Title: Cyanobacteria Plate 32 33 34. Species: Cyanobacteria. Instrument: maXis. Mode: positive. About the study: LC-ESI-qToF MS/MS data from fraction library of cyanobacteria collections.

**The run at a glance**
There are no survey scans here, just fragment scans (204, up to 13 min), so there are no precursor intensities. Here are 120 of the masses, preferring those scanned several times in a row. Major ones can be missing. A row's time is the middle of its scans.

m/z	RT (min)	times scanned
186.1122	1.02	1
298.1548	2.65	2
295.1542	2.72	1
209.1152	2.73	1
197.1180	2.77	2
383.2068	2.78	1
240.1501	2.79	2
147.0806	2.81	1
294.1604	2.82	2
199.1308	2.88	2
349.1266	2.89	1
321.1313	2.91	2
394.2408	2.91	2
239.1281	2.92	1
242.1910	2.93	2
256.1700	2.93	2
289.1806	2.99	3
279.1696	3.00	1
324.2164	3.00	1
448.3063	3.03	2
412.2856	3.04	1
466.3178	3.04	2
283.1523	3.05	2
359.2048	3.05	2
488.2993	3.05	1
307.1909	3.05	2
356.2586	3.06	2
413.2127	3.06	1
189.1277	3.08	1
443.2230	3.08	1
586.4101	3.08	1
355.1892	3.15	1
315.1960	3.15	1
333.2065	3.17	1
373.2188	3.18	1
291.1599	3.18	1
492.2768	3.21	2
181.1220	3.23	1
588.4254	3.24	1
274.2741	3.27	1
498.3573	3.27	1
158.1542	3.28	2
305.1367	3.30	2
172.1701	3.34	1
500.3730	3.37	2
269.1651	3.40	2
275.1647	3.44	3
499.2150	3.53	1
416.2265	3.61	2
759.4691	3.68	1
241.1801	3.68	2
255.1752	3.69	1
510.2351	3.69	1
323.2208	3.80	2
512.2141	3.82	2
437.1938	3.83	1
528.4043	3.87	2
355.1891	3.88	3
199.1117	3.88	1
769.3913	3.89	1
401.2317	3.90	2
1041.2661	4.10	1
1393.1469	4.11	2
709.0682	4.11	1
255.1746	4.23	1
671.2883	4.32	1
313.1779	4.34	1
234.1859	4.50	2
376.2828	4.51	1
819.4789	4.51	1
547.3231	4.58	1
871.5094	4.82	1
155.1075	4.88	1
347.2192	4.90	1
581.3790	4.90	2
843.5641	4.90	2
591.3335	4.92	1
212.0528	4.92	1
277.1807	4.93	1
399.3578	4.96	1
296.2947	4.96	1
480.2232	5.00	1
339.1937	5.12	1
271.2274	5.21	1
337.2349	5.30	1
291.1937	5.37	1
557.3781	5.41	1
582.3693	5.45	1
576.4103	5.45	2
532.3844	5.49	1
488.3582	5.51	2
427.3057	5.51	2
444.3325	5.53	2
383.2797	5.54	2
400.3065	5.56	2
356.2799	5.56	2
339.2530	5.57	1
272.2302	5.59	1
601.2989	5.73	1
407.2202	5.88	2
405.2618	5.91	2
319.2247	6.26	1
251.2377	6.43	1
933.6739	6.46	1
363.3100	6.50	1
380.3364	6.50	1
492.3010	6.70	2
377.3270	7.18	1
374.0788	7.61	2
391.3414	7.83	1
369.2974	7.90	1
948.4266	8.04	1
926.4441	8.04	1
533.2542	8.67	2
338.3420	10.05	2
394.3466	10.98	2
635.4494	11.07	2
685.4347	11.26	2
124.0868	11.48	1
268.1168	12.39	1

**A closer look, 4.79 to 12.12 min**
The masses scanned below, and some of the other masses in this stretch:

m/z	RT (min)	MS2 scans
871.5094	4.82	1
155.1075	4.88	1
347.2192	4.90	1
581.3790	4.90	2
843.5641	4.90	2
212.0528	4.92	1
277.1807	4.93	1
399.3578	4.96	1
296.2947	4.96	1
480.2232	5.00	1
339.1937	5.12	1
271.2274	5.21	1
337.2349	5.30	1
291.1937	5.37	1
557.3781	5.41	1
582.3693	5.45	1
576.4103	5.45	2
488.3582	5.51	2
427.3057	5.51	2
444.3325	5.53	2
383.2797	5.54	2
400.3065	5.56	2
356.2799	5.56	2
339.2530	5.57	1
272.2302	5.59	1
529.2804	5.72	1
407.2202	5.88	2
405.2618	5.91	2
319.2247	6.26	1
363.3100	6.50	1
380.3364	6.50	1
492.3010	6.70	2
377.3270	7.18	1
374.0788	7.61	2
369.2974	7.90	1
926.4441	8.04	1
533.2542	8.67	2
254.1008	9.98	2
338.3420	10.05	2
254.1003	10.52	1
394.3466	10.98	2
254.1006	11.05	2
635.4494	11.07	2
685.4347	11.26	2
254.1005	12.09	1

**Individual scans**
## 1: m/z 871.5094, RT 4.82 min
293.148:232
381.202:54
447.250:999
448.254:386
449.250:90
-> Best ion formula, uncertain: C54H72NaO8+. Another ion of the same compound would help confirm this.
Annotated peaks: 447.250: C27H36NaO4+ | 381.202: C22H30NaO4+

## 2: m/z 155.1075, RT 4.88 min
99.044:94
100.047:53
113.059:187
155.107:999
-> Best ion formula, uncertain: C9H15O2+.
Annotated peaks: 155.107: precursor | 113.059: C6H9O2+ (C3H6 lost) | 99.044: C5H7O2+ (C4H8 lost)

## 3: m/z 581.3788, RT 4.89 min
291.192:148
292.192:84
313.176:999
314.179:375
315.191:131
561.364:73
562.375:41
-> Tentative formulas, best first: C29H54N2NaO8+ 0.16; C31H53N2O8+ 0.10.

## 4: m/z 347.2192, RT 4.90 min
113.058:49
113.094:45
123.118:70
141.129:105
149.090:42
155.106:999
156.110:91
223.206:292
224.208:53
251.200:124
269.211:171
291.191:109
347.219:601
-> Tentative formulas, best first: C19H32NaO4+ 0.26.

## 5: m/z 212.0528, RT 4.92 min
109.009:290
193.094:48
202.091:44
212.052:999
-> Best ion formula, uncertain: C13H10NS+.

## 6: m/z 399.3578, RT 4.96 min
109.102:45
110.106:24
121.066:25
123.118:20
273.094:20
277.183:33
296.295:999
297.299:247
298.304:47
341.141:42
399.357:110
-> Likely pendecamaine, CCCCCCCCCCCCCCCC(=O)NCCC[N+](C)(C)CC(=O)[O-] or a close isomer (C23H46N2O3, [M+H]+).
Annotated peaks: 399.357: precursor | 296.295: C19H38NO+ (C4H9NO2 lost) | 109.102: C8H13+

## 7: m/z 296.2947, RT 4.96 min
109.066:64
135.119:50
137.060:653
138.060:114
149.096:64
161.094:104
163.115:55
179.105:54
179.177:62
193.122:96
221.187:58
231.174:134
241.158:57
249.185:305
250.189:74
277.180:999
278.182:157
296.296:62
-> Not annotated.

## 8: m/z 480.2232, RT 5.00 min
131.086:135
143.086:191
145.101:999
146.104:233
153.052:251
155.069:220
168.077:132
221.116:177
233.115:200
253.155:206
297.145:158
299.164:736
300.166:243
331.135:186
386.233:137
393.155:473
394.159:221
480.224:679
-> Fragments with one fitting formula: 145.101 C11H13+, 143.086 C11H11+, 131.086 C10H11+.

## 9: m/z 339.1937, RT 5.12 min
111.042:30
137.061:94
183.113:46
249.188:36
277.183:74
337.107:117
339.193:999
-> Best ion formula, uncertain: C20H28NaO3+. A better scan would help confirm this.

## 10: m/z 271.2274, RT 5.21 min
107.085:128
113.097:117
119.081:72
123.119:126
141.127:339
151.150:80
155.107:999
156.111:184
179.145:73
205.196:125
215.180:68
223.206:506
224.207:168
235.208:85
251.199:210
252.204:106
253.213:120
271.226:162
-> Likely formula C16H30O3 ([M+H]+, ion C16H31O3+).
Annotated peaks: 271.226: precursor | 223.206: C15H27O+ (CH4O2 lost) | 205.196: C15H25+ | 155.107: C9H15O2+ (C7H16O lost) | 141.127: C9H17O+ (C7H14O2 lost) | 107.085: C8H11+

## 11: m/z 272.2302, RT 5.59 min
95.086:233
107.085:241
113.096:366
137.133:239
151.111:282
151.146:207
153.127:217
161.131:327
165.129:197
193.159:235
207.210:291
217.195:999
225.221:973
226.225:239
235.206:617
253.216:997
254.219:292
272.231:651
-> Unknown.

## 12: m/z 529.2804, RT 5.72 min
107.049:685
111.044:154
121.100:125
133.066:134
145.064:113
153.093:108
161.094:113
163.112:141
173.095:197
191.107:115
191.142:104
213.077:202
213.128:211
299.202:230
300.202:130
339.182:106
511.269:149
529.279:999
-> Best ion formula, uncertain: C30H41O8+.
Annotated peaks: 529.279: precursor | 511.269: C30H39O7+ (H2O lost) | 339.182: C18H27O6+ (C12H14O2 lost) | 299.202: C20H27O2+ | 213.128: C15H17O+ | 213.077: C10H13O5+ | 191.142: C13H19O+ | 191.107: C12H15O2+ | 173.095: C12H13O+ | 163.112: C11H15O+ | 145.064: C10H9O+ | 121.100: C9H13+ | 111.044: C6H7O2+ | 107.049: C7H7O+

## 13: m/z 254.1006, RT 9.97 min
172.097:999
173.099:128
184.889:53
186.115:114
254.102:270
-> Likely formula C10H17NO5 ([M+Na]+, ion C10H17NNaO5+).
Annotated peaks: 254.102: precursor | 172.097: C8H14NO3+ (C2H3NaO2 lost)
Candidates for C10H17NO5 [M+Na]+, with the chance of each: 2-[acetyl(2-acetyloxyethyl)amino]ethyl acetate, CC(=O)OCCN(CCOC(C)=O)C(C)=O (0.42) | (2-acetamido-3-acetyloxybutyl) acetate, CC(=O)NC(COC(C)=O)C(C)OC(C)=O (0.04) | CC(=O)OCC(COC(C)=O)N(C)C(C)=O (in silico) (0.03) | other (0.51)

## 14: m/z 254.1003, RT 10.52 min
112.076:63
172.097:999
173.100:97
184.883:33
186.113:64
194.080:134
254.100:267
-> Likely formula C10H17NO5 ([M+Na]+, ion C10H17NNaO5+).
Annotated peaks: 254.100: precursor | 194.080: C10H12NO3+ | 186.113: C9H16NO3+ (CHNaO2 lost) | 172.097: C8H14NO3+ (C2H3NaO2 lost) | 112.076: C6H10NO+ (C4H7NaO4 lost)
Candidates for C10H17NO5 [M+Na]+, with the chance of each: 2-[acetyl(2-acetyloxyethyl)amino]ethyl acetate, CC(=O)OCCN(CCOC(C)=O)C(C)=O (0.42) | (2-acetamido-3-acetyloxybutyl) acetate, CC(=O)NC(COC(C)=O)C(C)OC(C)=O (0.04) | CC(=O)OCC(COC(C)=O)N(C)C(C)=O (in silico) (0.03) | other (0.51)

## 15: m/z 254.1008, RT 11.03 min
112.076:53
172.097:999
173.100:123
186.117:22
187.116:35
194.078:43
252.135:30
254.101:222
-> Likely formula C10H17NO5 ([M+Na]+, ion C10H17NNaO5+). Likely class: Carboxylic acids and derivatives.
Annotated peaks: 254.101: precursor | 194.078: C8H13NNaO3+ (C2H4O2 lost) | 172.097: C8H14NO3+ (C2H3NaO2 lost) | 112.076: C6H10NO+ (C4H7NaO4 lost)
Candidates for C10H17NO5 [M+Na]+, with the chance of each: 2-[acetyl(2-acetyloxyethyl)amino]ethyl acetate, CC(=O)OCCN(CCOC(C)=O)C(C)=O (0.42) | (2-acetamido-3-acetyloxybutyl) acetate, CC(=O)NC(COC(C)=O)C(C)OC(C)=O (0.04) | CC(=O)OCC(COC(C)=O)N(C)C(C)=O (in silico) (0.03) | other (0.51)

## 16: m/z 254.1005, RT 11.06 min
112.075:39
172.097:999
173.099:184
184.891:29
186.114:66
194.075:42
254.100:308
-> Likely formula C10H17NO5 ([M+Na]+, ion C10H17NNaO5+).
Annotated peaks: 254.100: precursor | 172.097: C8H14NO3+ (C2H3NaO2 lost)
Candidates for C10H17NO5 [M+Na]+, with the chance of each: 2-[acetyl(2-acetyloxyethyl)amino]ethyl acetate, CC(=O)OCCN(CCOC(C)=O)C(C)=O (0.42) | (2-acetamido-3-acetyloxybutyl) acetate, CC(=O)NC(COC(C)=O)C(C)OC(C)=O (0.04) | CC(=O)OCC(COC(C)=O)N(C)C(C)=O (in silico) (0.03) | other (0.51)

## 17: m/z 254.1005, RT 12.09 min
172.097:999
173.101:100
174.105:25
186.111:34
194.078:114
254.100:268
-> Likely formula C10H17NO5 ([M+Na]+, ion C10H17NNaO5+).
Annotated peaks: 254.100: precursor | 194.078: C8H13NNaO3+ (C2H4O2 lost) | 172.097: C8H14NO3+ (C2H3NaO2 lost)
Candidates for C10H17NO5 [M+Na]+, with the chance of each: 2-[acetyl(2-acetyloxyethyl)amino]ethyl acetate, CC(=O)OCCN(CCOC(C)=O)C(C)=O (0.42) | (2-acetamido-3-acetyloxybutyl) acetate, CC(=O)NC(COC(C)=O)C(C)OC(C)=O (0.04) | CC(=O)OCC(COC(C)=O)N(C)C(C)=O (in silico) (0.03) | other (0.51)

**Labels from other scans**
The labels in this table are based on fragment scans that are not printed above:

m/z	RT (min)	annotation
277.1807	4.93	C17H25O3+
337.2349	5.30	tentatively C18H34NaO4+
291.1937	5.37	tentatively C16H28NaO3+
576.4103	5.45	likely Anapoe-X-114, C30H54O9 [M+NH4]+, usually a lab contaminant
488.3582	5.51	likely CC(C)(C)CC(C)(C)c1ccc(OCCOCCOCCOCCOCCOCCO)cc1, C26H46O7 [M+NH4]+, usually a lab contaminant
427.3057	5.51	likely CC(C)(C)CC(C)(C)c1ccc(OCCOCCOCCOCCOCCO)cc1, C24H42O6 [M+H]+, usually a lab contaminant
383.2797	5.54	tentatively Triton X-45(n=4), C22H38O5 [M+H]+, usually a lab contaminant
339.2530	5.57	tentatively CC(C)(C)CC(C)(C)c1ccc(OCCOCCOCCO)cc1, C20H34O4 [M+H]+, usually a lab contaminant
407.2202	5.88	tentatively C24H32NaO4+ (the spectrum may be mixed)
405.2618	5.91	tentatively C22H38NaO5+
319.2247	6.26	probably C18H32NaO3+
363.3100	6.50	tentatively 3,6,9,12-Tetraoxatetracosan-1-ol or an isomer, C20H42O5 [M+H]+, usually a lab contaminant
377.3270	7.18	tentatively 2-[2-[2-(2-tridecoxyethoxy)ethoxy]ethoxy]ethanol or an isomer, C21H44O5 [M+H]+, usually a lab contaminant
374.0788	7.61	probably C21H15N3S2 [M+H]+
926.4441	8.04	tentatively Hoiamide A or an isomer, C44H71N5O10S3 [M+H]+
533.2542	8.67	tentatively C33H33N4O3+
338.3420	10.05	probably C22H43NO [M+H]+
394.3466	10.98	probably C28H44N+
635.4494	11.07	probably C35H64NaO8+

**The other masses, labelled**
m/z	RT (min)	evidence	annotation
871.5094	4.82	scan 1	tentatively C54H72NaO8+
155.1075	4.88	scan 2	tentatively C9H15O2+
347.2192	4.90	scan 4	not assigned
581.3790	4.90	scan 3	not assigned
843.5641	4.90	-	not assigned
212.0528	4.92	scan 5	tentatively C13H10NS+
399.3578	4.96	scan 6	likely pendecamaine or an isomer, C23H46N2O3 [M+H]+, usually a lab contaminant
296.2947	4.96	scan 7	not assigned
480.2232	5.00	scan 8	not assigned
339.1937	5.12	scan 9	tentatively C20H28NaO3+
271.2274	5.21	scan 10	probably C16H30O3 [M+H]+
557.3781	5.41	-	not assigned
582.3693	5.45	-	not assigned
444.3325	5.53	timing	probably [M+NH4]+ of the molecule that gives 427.3057 (likely CC(C)(C)CC(C)(C)c1ccc(OCCOCCOCCOCCOCCO)cc1), usually a lab contaminant
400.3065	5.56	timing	probably [M+NH4]+ of the molecule that gives 383.2797 (tentatively Triton X-45(n=4)), usually a lab contaminant
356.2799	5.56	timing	probably [M+NH4]+ of the molecule that gives 339.2530 (tentatively CC(C)(C)CC(C)(C)c1ccc(OCCOCCOCCO)cc1), usually a lab contaminant
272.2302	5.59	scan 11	not assigned
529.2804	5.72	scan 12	tentatively C30H41O8+
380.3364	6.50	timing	probably [M+NH4]+ of the molecule that gives 363.3100 (tentatively 3,6,9,12-Tetraoxatetracosan-1-ol or an isomer), usually a lab contaminant
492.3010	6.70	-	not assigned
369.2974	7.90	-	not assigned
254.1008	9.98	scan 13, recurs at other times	probably C10H17NO5 [M+Na]+ (perhaps background, or a peak's tail)
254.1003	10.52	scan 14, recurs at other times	probably C10H17NO5 [M+Na]+ (perhaps background, or a peak's tail)
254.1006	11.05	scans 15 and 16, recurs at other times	probably C10H17NO5 [M+Na]+ (perhaps background, or a peak's tail)
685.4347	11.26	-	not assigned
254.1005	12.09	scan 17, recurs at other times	probably C10H17NO5 [M+Na]+ (perhaps background, or a peak's tail)

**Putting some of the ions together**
- At 5.51 min, 2 masses probably come from one molecule, likely CC(C)(C)CC(C)(C)c1ccc(OCCOCCOCCOCCOCCO)cc1 (C24H42O6), usually a lab contaminant: 427.3057 [M+H]+ and 444.3325 [M+NH4]+.
- At 5.54 min, 2 masses probably come from one molecule, tentatively Triton X-45(n=4) (C22H38O5), usually a lab contaminant: 383.2797 [M+H]+ and 400.3065 [M+NH4]+.
- At 5.57 min, 2 masses probably come from one molecule, tentatively CC(C)(C)CC(C)(C)c1ccc(OCCOCCOCCO)cc1 (C20H34O4), usually a lab contaminant: 339.2530 [M+H]+ and 356.2799 [M+NH4]+.
- At 6.50 min, 2 masses probably come from one molecule, tentatively 3,6,9,12-Tetraoxatetracosan-1-ol or an isomer (C20H42O5), usually a lab contaminant: 363.3100 [M+H]+ and 380.3364 [M+NH4]+.